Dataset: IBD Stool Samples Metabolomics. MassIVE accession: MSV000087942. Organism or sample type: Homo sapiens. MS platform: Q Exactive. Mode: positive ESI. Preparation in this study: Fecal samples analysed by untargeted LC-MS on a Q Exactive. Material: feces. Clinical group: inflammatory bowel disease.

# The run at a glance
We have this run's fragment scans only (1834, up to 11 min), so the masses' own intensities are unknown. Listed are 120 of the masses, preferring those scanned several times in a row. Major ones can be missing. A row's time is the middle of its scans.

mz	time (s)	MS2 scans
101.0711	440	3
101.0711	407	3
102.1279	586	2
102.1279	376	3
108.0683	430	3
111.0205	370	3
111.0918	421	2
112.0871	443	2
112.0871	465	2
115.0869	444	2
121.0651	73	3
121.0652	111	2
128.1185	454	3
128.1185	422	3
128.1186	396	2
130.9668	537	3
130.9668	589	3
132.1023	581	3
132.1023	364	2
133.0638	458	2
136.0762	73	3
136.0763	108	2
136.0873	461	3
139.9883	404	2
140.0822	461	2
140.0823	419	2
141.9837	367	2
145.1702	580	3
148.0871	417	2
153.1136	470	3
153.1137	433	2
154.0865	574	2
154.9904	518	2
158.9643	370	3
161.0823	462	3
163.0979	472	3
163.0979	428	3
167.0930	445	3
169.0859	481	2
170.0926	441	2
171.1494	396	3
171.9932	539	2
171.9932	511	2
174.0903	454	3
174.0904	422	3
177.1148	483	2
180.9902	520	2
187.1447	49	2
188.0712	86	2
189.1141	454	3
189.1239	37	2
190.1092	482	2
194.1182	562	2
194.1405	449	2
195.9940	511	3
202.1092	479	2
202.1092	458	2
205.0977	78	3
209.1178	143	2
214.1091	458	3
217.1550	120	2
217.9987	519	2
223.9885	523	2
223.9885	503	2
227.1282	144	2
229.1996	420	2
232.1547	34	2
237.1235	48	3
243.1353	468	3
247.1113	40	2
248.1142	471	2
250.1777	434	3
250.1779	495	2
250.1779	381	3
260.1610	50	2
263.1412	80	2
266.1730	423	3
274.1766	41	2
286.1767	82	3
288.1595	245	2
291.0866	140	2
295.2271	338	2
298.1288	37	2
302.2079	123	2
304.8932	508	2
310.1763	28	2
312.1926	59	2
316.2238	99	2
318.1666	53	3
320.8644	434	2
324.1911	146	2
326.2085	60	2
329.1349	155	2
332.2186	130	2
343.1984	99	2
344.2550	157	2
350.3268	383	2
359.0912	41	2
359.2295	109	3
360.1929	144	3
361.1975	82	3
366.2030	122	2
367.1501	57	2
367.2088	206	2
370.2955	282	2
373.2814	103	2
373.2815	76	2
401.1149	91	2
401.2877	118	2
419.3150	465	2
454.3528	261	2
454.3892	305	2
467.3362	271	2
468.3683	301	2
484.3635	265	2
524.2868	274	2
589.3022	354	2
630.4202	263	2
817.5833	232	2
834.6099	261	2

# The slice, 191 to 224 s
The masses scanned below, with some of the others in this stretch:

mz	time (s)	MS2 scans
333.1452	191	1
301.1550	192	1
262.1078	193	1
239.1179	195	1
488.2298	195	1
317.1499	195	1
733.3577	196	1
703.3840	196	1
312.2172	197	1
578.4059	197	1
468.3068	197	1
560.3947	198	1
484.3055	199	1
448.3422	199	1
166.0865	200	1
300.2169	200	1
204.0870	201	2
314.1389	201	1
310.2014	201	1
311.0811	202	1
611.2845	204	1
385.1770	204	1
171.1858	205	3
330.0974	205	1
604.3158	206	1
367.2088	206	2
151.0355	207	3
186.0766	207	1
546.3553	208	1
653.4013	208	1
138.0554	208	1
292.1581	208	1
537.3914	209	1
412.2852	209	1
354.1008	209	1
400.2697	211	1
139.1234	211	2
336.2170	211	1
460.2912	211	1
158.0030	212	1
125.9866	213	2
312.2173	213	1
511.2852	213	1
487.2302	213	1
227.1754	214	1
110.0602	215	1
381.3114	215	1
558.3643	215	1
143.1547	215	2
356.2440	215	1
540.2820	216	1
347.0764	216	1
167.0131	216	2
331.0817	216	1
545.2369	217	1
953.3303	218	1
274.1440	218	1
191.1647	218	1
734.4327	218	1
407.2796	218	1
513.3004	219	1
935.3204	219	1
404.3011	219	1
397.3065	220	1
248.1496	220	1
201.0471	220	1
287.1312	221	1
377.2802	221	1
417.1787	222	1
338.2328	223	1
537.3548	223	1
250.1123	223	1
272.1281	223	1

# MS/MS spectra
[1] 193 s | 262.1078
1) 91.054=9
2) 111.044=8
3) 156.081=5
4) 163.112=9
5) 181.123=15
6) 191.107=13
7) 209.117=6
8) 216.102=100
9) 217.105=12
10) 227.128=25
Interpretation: Ion C14H16NO4+, likely [M+H]+ of C14H15NO4; structure open. Estimated probability 0.93.
Peak assignments:
- 91.054: C7H7+
- 111.044: C6H7O2+
- 156.081: C11H10N+
- 163.112: C11H15O+ (C3HNO3 lost)
- 191.107: C12H15O2+ (C2HNO2 lost)
- 216.102: C13H14NO2+ (CH2O2 lost)

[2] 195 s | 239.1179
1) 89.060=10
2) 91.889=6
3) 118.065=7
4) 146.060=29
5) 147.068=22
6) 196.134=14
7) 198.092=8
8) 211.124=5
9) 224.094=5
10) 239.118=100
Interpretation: Ion C15H15N2O+, likely [M+H]+ of C15H14N2O; structure open. Estimated probability 0.86.
Peak assignments:
- 118.065: C8H8N+
- 146.060: C9H8NO+ (C6H7N lost)
- 147.068: C9H9NO+•
- 198.092: C13H12NO+ (C2H3N lost)
- 211.124: C14H15N2+ (CO lost)
- 224.094: C14H12N2O+•
- 239.118: precursor
Possible structures for C15H14N2O [M+H]+ (probability):
- 1-methyl-3-(pyridin-4-ylmethyl)-3H-indol-2-one, CN1C(=O)C(Cc2ccncc2)c2ccccc21: 10%
- 1-methyl-3-(pyridin-3-ylmethyl)-3H-indol-2-one, CN1C(=O)C(Cc2cccnc2)c2ccccc21: 3%
- something else: 87%

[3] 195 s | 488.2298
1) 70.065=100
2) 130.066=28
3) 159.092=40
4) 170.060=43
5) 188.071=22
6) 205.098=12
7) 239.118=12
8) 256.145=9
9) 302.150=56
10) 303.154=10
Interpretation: [M+H]+ of C27H29N5O4; probably NC(Cc1c[nH]c2ccccc12)C(=O)N1CCCC1C(=O)NC(Cc1c[nH]c2ccccc12)C(=O)O or a near isomer. Estimated probability 0.73.
Peak assignments:
- 70.065: C4H8N+
- 130.066: C9H8N+
- 159.092: C10H11N2+
- 170.060: C11H8NO+
- 188.071: C11H10NO2+
- 205.098: C11H13N2O2+
- 239.118: C15H15N2O+
- 256.145: C15H18N3O+
- 302.150: C16H20N3O3+

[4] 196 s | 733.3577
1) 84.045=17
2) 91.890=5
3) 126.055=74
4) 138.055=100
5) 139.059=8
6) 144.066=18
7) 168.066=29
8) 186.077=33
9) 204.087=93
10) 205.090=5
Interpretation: Small ions: 168.066 C8H10NO3+, 144.066 C6H10NO3+, 138.055 C7H8NO2+, 126.055 C6H8NO2+, 84.045 C4H6NO+. Commonly read as 84.045 (glutamate or glutamine fragment), though other structures fit. No formula scored well. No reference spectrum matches.

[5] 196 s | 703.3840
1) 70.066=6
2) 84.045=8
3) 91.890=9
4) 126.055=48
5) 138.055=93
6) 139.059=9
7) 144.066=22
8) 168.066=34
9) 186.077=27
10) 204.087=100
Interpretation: Tentatively CC(=O)NC1C(OC2CCC3(C)C(C2)CC(O)C2C3CCC3(C)C(C(C)CCC(=O)NCCS(=O)(=O)O)CCC23)OC(CO)C(O)C1O or a related isomer (C34H58N2O11S, [M+H]+). Estimated probability 0.52. Class: Steroids and steroid derivatives.
Peak assignments:
- 70.066: C4H8N+
- 84.045: C4H6NO+
- 126.055: C6H8NO2+
- 138.055: C7H8NO2+
- 144.066: C6H10NO3+
- 168.066: C8H10NO3+
- 186.077: C8H12NO4+
- 204.087: C8H14NO5+
Possible structures for C34H58N2O11S [M+H]+ (probability):
- CC(=O)NC1C(OC2CCC3(C)C(C2)CC(O)C2C3CCC3(C)C(C(C)CCC(=O)NCCS(=O)(=O)O)CCC23)OC(CO)C(O)C1O: 36%
- CC(=O)NC1C(OC2CCC3(C)C(CCC4C3CC(O)C3(C)C(C(C)CCC(=O)NCCS(=O)(=O)O)CCC43)C2)OC(CO)C(O)C1O: 10%
- CC(=O)NC1C(OC2CC3CC(O)CCC3(C)C3CCC4(C)C(C(C)CCC(=O)NCCS(=O)(=O)O)CCC4C23)OC(CO)C(O)C1O (in silico): 5%
- something else: 49%

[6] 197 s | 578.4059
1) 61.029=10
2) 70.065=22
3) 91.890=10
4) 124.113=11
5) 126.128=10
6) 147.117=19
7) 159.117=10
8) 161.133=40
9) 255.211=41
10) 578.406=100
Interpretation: Ion C33H56NO7+, likely [M+H]+ of C33H55NO7; structure open. Estimated probability 0.92. Class: Steroids and steroid derivatives.
Peak assignments:
- 61.029: C2H5O2+
- 70.065: C4H8N+
- 124.113: C8H14N+
- 126.128: C8H16N+
- 147.117: C11H15+
- 159.117: C12H15+
- 161.133: C12H17+
- 255.211: C19H27+
- 578.406: precursor
Possible structures for C33H55NO7 [M+H]+ (probability):
- CC1CCC2(NC1)OC1CC3C4CCC5CC(OC6OC(CO)C(O)C(O)C6O)CCC5(C)C4CCC3(C)C1C2C: 54%
- something else: 46%

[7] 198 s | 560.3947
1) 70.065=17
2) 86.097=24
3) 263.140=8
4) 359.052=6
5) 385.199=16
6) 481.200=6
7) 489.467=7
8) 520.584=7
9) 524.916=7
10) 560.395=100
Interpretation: Composition C33H54NO6+; not identified further. This ion alone may not settle the call.

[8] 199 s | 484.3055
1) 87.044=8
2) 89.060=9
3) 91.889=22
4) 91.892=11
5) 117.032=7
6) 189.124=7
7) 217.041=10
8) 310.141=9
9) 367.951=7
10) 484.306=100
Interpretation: Small ions: 89.060 C4H9O2+, 87.044 C4H7O2+. Commonly read as 89.060 (polyethylene glycol unit), though other structures fit. No formula scored well. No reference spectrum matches.

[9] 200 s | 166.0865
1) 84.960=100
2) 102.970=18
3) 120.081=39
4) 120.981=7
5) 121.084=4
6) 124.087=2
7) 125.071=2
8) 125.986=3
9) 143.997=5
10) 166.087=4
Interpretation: Composition C9H12NO2+; not identified further. Some main peaks are unassigned, so the spectrum may be mixed.

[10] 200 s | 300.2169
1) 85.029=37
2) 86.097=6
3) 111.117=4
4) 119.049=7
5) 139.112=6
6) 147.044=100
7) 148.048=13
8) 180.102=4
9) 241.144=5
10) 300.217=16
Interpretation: Best ion formula, uncertain: C16H30NO4+. Estimated probability 0.90. Class: Fatty Acyls. A better scan would help confirm this.
Peak assignments:
- 85.029: C4H5O2+
- 86.097: C5H12N+
- 111.117: C8H15+
- 119.049: C8H7O+
- 139.112: C9H15O+
- 147.044: C9H7O2+
- 241.144: C13H21O4+ (C3H9N lost)
- 300.217: precursor

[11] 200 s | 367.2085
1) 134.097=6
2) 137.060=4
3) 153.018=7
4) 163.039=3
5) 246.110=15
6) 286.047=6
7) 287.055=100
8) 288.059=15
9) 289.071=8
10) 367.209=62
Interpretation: Best ion formula, uncertain: C18H32NaO6+. A better scan would help confirm this. Some main peaks are unassigned, so the spectrum may be mixed.

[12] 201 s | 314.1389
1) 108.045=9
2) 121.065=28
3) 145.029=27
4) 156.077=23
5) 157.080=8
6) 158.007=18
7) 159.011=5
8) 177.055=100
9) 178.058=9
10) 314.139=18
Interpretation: Composition C18H20NO4+; not identified further. Estimated probability 1.00. Class: Phenols.
Peak assignments:
- 108.045: C6H6NO+
- 121.065: C8H9O+
- 145.029: C9H5O2+
- 177.055: C10H9O3+
- 314.139: precursor

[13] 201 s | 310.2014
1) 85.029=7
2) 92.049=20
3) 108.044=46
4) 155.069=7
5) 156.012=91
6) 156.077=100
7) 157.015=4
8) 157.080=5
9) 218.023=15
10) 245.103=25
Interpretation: Composition C17H28NO4+; not identified further. A better scan would help confirm this.

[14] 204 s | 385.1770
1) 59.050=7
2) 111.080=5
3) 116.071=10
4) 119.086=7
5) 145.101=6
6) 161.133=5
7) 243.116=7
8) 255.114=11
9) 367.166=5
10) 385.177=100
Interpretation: Candidate ion formulas, none certain: C21H25N2O5+ 0.55. If right, neutral C21H24N2O5, [M+H]+. Assuming C21H25N2O5+: assigned ions: 367.166 C21H23N2O4+, 255.114 C15H15N2O2+, 161.133 C12H17+, 145.101 C11H13+, 119.086 C9H11+, 116.071 C5H10NO2+, 111.080 C7H11O+, 59.050 C3H7O+. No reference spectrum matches.

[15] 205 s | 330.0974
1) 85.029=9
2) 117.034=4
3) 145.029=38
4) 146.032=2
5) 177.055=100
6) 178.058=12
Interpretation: Composition C17H16NO6+; not identified further. Estimated probability 1.00. Class: Cinnamic acids and derivatives.
Peak assignments:
- 85.029: C4H5O2+
- 117.034: C8H5O+
- 145.029: C9H5O2+
- 177.055: C10H9O3+

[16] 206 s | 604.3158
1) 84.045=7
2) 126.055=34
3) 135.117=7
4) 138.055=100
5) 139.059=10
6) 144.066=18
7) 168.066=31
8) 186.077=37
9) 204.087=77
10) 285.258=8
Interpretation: Small ions: 168.066 C8H10NO3+, 144.066 C6H10NO3+, 138.055 C7H8NO2+, 135.117 C10H15+, 126.055 C6H8NO2+, 84.045 C4H6NO+. Candidate ion formulas, none certain: C29H50NO10S+ 0.45. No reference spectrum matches.

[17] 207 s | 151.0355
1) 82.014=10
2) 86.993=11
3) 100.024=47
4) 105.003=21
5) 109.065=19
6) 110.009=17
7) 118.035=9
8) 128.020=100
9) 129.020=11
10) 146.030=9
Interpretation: Likely magnesium adduct ion: MgC5H7N2O2+. Estimated probability 0.79.

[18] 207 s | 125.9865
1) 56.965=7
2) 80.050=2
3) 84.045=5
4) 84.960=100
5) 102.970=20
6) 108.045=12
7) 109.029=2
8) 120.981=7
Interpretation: Likely calcium adduct ion: CaC3H4NO2+. Estimated probability 0.65.

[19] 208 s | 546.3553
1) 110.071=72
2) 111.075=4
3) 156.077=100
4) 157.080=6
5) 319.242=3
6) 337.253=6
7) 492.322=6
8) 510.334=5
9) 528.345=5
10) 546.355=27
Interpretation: Ion C30H48N3O6+, likely [M+H]+ of C30H47N3O6; structure open. Estimated probability 0.98. Class: Steroids and steroid derivatives.
Peak assignments:
- 110.071: C5H8N3+
- 156.077: C6H10N3O2+
- 337.253: C24H33O+
- 492.322: C30H42N3O3+ (3 H2O lost)
- 510.334: C30H44N3O4+ (2 H2O lost)
- 528.345: C30H46N3O5+ (H2O lost)
- 546.355: precursor
Possible structures for C30H47N3O6 [M+H]+ (probability):
- His-CA, CC(CCC(=O)NC(Cc1cnc[nH]1)C(=O)O)C1CCC2C3C(O)CC4CC(O)CCC4(C)C3CC(O)C12C: 14%
- His-bMCA, CC(CCC(=O)NC(Cc1cnc[nH]1)C(=O)O)C1CCC2C3C(O)C(O)C4CC(O)CCC4(C)C3CCC12C (in silico): 8%
- something else: 78%

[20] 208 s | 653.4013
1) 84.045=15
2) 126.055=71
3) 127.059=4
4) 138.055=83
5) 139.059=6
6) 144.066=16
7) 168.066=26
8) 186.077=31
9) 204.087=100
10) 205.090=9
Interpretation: Tentatively CC(=O)NC1C(OC2CCC3(C)C(C2)CC(O)C2C3CCC3(C)C(C(C)CCC(=O)NCC(=O)O)CCC23)OC(CO)C(O)C1O or a related isomer (C34H56N2O10, [M+H]+). Estimated probability 0.51. Class: Steroids and steroid derivatives.
Peak assignments:
- 84.045: C4H6NO+
- 126.055: C6H8NO2+
- 138.055: C7H8NO2+
- 144.066: C6H10NO3+
- 168.066: C8H10NO3+
- 186.077: C8H12NO4+
- 204.087: C8H14NO5+

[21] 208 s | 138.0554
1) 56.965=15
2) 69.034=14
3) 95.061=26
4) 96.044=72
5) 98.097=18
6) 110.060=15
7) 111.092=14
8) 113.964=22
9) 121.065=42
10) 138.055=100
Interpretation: Composition C7H8NO2+; not identified further. A better scan would help confirm this.

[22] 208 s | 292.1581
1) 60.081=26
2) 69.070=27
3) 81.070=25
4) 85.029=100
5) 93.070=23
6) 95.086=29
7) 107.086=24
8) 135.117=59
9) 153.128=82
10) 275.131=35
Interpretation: Ion C13H26NO4S+, likely [M+H]+ of C13H25NO4S; structure open. Estimated probability 0.91. Class: Carboxylic acids and derivatives. A better scan would help confirm this.
Peak assignments:
- 60.081: C3H10N+
- 69.070: C5H9+
- 81.070: C6H9+
- 85.029: C4H5O2+
- 93.070: C7H9+
- 95.086: C7H11+
- 107.086: C8H11+
- 135.117: C10H15+
- 153.128: C10H17O+
- 275.131: C13H23O4S+ (NH3 lost)
Possible structures for C13H25NO4S [M+H]+ (probability):
- CCCCCCCCC(SCC(N)C(=O)O)C(=O)O (in silico): 10%
- something else: 90%

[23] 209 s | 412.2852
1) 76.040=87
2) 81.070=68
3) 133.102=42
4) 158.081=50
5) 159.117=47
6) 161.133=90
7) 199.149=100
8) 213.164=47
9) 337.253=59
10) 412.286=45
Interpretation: Level 3: related to the [M+H-2H2O]+ ion of Glycoursodeoxycholic acid, CC(CCC(=O)NCC(=O)O)C1CCC2C3C(O)CC4CC(O)CCC4(C)C3CCC12C, with -H2 (-2.0157 Da). That gives C26H38NO3+. Treat the relationship as a lead only.
Peak assignments:
- 76.040: C2H6NO2+
- 81.070: C6H9+
- 133.102: C10H13+
- 158.081: C7H12NO3+
- 159.117: C12H15+
- 161.133: C12H17+
- 199.149: C15H19+
- 213.164: C16H21+
- 337.253: C24H33O+ (C2H5NO2 lost)
- 412.286: precursor

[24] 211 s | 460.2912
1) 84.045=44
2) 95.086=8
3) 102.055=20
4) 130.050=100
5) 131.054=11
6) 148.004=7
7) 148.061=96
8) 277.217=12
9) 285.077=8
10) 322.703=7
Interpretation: Ion C23H42NO8+, likely [M+H]+ of C23H41NO8; structure open. Estimated probability 0.91. Class: Carboxylic acids and derivatives.
Peak assignments:
- 84.045: C4H6NO+
- 95.086: C7H11+
- 102.055: C4H8NO2+
- 130.050: C5H8NO3+
- 148.061: C5H10NO4+
- 277.217: C18H29O2+

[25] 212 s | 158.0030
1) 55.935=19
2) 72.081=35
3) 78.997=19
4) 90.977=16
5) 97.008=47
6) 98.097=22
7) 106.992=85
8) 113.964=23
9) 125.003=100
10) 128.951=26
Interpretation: No formula scored well. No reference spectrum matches.

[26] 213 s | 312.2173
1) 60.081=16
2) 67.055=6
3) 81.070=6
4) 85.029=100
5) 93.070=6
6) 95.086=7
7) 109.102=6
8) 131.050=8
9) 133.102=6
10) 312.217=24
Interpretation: Composition C17H30NO4+; not identified further. Estimated probability 1.00. Class: Fatty Acyls.
Peak assignments:
- 60.081: C3H10N+
- 67.055: C5H7+
- 81.070: C6H9+
- 85.029: C4H5O2+
- 93.070: C7H9+
- 95.086: C7H11+
- 109.102: C8H13+
- 131.050: C9H7O+
- 133.102: C10H13+
- 312.217: precursor

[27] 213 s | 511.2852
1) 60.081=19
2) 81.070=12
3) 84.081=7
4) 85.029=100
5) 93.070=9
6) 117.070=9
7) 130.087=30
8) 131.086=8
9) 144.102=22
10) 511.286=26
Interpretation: Small ions: 144.102 C7H14NO2+, 131.086 C10H11+, 130.087 C6H12NO2+, 117.070 C9H9+, 93.070 C7H9+, 85.029 C4H5O2+, 84.081 C5H10N+, 81.070 C6H9+, 60.081 C3H10N+. Commonly read as 85.029 (the acylcarnitine marker), though other structures fit. Candidate ion formulas, none certain: C26H43N2O6S+ 0.17. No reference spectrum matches.

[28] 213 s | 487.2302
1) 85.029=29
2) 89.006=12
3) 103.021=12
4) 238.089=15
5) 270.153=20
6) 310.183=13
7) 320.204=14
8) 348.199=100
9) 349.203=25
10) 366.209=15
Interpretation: Best ion formula, uncertain: C23H39N2O5S2+. Estimated probability 0.76.
Peak assignments:
- 85.029: C4H5O2+
- 89.006: C3H5OS+
- 103.021: C4H7OS+
- 238.089: C12H16NO2S+
- 270.153: C14H24NO2S+
- 310.183: C17H28NO2S+
- 320.204: C19H30NOS+
- 348.199: C20H30NO2S+
Possible structures for C23H38N2O5S2 [M+H]+ (probability):
- C=C(C)S(=O)(=O)NCCc1ccc(C2(O)CCC(C(C)CNS(=O)(=O)C(C)C)CC2)cc1: 8%
- C=CCS(=O)(=O)NCCc1ccc(C2(O)CCC(C(C)CNS(=O)(=O)C(C)C)CC2)cc1: 5%
- something else: 87%

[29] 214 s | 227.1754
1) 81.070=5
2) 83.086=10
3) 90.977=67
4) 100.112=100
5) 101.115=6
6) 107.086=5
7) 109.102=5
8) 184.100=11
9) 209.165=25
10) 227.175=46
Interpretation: Ion C12H23N2O2+, likely [M+H]+ of C12H22N2O2; structure open. A better scan would help confirm this. Estimated probability 0.77.
Peak assignments:
- 81.070: C6H9+
- 83.086: C6H11+
- 100.112: C6H14N+
- 107.086: C8H11+
- 109.102: C8H13+
- 209.165: C12H21N2O+ (H2O lost)
- 227.175: precursor

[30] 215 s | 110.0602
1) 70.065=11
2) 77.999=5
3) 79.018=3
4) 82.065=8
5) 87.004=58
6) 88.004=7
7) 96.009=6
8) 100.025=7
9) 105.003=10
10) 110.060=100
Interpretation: Best ion formula, uncertain: C6H8NO+. May be an in-source fragment.

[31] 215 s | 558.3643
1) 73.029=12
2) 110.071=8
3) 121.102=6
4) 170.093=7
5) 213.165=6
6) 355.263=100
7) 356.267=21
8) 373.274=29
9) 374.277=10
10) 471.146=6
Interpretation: Small ions: 121.102 C9H13+, 110.071 C5H8N3+, 73.029 C3H5O2+. No formula scored well. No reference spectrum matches.

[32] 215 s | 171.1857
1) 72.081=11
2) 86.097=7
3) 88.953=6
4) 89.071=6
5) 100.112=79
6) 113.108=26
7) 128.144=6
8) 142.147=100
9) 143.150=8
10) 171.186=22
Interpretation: Ion C10H23N2+, likely [M+H]+ of C10H22N2; structure open. Estimated probability 0.88.
Peak assignments:
- 72.081: C4H10N+ (C6H13N lost)
- 86.097: C5H12N+ (C5H11N lost)
- 100.112: C6H14N+ (C4H9N lost)
- 113.108: C6H13N2+ (C4H10 lost)
- 128.144: C8H18N+ (C2H5N lost)
- 171.186: precursor
Possible structures for C10H22N2 [M+H]+ (probability):
- N,N,N',N'-tetraethylethene-1,2-diamine, CCN(C=CN(CC)CC)CC: 17%
- something else: 83%

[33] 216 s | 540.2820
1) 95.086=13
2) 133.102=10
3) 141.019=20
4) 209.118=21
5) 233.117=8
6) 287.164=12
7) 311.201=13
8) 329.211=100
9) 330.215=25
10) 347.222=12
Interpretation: Candidate ion formulas, none certain: C27H42NO10+ 0.69. If right, neutral C27H38O10, [M+NH4]+. Assuming C27H42NO10+: peaks explained: 347.222 C21H31O4+, 329.211 C21H29O3+, 311.201 C21H27O2+, 287.164 C18H23O3+, 233.117 C14H17O3+, 209.118 C12H17O3+, 141.019 C6H5O4+, 133.102 C10H13+, 95.086 C7H11+. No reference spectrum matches.

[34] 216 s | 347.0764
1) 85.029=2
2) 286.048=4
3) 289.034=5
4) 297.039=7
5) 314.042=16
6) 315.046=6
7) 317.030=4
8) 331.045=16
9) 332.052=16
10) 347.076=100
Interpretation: Level 3: C17H14O8 | [M+H]+ | Axillarin or isomer | c1(OC)c(-c2ccc(O)c(O)c2)oc2cc(O)c(OC)c(O)c2c1=O.
Peak assignments:
- 286.048: C15H10O6+•
- 289.034: C14H9O7+ (C3H6O lost)
- 297.039: C16H9O6+
- 314.042: C16H10O7+•
- 317.030: C15H9O8+ (C2H6 lost)
- 331.045: C16H11O8+ (CH4 lost)
- 332.052: C16H12O8+•
- 347.076: precursor

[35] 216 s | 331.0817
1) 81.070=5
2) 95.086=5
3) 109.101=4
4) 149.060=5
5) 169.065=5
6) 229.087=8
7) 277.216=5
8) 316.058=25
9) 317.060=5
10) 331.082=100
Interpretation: Small ions: 109.101 C8H13+, 95.086 C7H11+, 81.070 C6H9+. No formula scored well. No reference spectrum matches.

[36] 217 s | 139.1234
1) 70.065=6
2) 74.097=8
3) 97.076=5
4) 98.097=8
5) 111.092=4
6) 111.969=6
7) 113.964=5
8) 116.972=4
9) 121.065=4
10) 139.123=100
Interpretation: Best ion formula, uncertain: C8H15N2+. This spectrum alone may not be enough to confirm it.

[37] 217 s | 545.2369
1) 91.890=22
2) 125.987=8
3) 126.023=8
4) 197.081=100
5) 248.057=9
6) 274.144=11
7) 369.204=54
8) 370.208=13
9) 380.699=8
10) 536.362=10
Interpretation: Mass differences fit C6H8O6 to 369.204. No formula scored well. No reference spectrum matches.

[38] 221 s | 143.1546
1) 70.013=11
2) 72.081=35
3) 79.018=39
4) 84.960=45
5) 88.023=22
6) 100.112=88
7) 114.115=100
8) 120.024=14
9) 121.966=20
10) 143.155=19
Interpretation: Ion C8H19N2+, likely [M+H]+ of C8H18N2; structure open. Estimated probability 0.81.
Peak assignments:
- 72.081: C4H10N+ (C4H9N lost)
- 100.112: C6H14N+ (C2H5N lost)
- 143.155: precursor

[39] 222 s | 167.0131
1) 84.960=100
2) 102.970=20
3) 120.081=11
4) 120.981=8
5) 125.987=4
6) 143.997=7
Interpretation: Likely calcium adduct ion: CaC5H7N2O2+. Estimated probability 0.86.

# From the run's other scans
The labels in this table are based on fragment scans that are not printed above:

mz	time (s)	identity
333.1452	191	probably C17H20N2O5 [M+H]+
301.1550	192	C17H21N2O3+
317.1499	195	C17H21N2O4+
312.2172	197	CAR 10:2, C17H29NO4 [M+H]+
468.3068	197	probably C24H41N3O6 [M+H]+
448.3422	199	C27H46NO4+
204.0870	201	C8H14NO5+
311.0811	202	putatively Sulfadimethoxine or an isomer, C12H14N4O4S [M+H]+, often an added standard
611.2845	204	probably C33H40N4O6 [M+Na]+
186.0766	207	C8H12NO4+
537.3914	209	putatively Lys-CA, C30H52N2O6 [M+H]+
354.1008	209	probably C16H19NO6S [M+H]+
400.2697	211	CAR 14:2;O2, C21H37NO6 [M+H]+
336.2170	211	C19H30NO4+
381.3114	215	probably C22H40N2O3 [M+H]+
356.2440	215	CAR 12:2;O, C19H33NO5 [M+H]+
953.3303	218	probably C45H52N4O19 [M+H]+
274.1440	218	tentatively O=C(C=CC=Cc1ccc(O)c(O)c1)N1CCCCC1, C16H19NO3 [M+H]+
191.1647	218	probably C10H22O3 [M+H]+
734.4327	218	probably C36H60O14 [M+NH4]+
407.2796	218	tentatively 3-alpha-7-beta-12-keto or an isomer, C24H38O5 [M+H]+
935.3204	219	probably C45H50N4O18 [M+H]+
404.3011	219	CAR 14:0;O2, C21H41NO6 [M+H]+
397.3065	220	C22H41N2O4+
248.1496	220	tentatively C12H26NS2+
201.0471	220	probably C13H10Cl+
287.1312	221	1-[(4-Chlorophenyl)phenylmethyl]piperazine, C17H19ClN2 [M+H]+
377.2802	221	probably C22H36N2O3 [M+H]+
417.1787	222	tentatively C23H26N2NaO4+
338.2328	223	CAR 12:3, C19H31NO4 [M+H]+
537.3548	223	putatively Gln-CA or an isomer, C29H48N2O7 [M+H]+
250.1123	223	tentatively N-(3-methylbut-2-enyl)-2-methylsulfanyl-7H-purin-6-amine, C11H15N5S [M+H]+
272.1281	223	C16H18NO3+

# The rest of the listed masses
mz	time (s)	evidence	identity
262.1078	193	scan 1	probably C14H15NO4 [M+H]+
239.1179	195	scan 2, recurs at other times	probably C15H14N2O [M+H]+ (perhaps background, or a peak's tail)
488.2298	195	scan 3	likely NC(Cc1c[nH]c2ccccc12)C(=O)N1CCCC1C(=O)NC(Cc1c[nH]c2ccccc12)C(=O)O or an isomer, C27H29N5O4 [M+H]+
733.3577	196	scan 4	not assigned
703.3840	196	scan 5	tentatively CC(=O)NC1C(OC2CCC3(C)C(C2)CC(O)C2C3CCC3(C)C(C(C)CCC(=O)NCCS(=O)(=O)O)CCC23)OC(CO)C(O)C1O or an isomer, C34H58N2O11S [M+H]+
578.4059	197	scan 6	probably C33H55NO7 [M+H]+
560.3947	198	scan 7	probably C33H54NO6+
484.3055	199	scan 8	not assigned
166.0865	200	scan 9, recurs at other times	probably C9H12NO2+ (the spectrum may be mixed) (perhaps background, or a peak's tail)
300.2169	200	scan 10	tentatively C16H30NO4+
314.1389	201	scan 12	C18H20NO4+
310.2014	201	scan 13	probably C17H28NO4+
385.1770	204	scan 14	not assigned
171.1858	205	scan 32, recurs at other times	probably C10H22N2 [M+H]+ (perhaps background, or a peak's tail)
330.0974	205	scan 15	C17H16NO6+
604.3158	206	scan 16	not assigned
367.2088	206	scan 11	tentatively C18H32NaO6+ (the spectrum may be mixed)
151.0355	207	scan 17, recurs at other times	probably a magnesium adduct ion (perhaps background, or a peak's tail)
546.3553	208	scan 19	probably C30H47N3O6 [M+H]+
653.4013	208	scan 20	tentatively CC(=O)NC1C(OC2CCC3(C)C(C2)CC(O)C2C3CCC3(C)C(C(C)CCC(=O)NCC(=O)O)CCC23)OC(CO)C(O)C1O or an isomer, C34H56N2O10 [M+H]+
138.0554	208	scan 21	probably C7H8NO2+
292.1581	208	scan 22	probably C13H25NO4S [M+H]+
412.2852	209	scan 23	C26H38NO3+
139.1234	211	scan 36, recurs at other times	tentatively C8H15N2+ (perhaps background, or a peak's tail)
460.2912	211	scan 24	probably C23H41NO8 [M+H]+
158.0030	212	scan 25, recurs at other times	not assigned (perhaps background, or a peak's tail)
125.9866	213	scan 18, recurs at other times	probably a calcium adduct ion (perhaps background, or a peak's tail)
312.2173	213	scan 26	C17H30NO4+
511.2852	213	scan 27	not assigned
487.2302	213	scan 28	tentatively C23H39N2O5S2+
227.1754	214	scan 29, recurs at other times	probably C12H22N2O2 [M+H]+ (perhaps background, or a peak's tail)
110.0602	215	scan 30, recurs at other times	tentatively C6H8NO+ (perhaps background, or a peak's tail)
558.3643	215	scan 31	not assigned
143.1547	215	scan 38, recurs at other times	probably C8H18N2 [M+H]+ (perhaps background, or a peak's tail)
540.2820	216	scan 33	not assigned
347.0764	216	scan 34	tentatively Axillarin or an isomer, C17H14O8 [M+H]+
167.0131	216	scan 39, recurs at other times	probably a calcium adduct ion (perhaps background, or a peak's tail)
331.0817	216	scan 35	not assigned
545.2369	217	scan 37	not assigned
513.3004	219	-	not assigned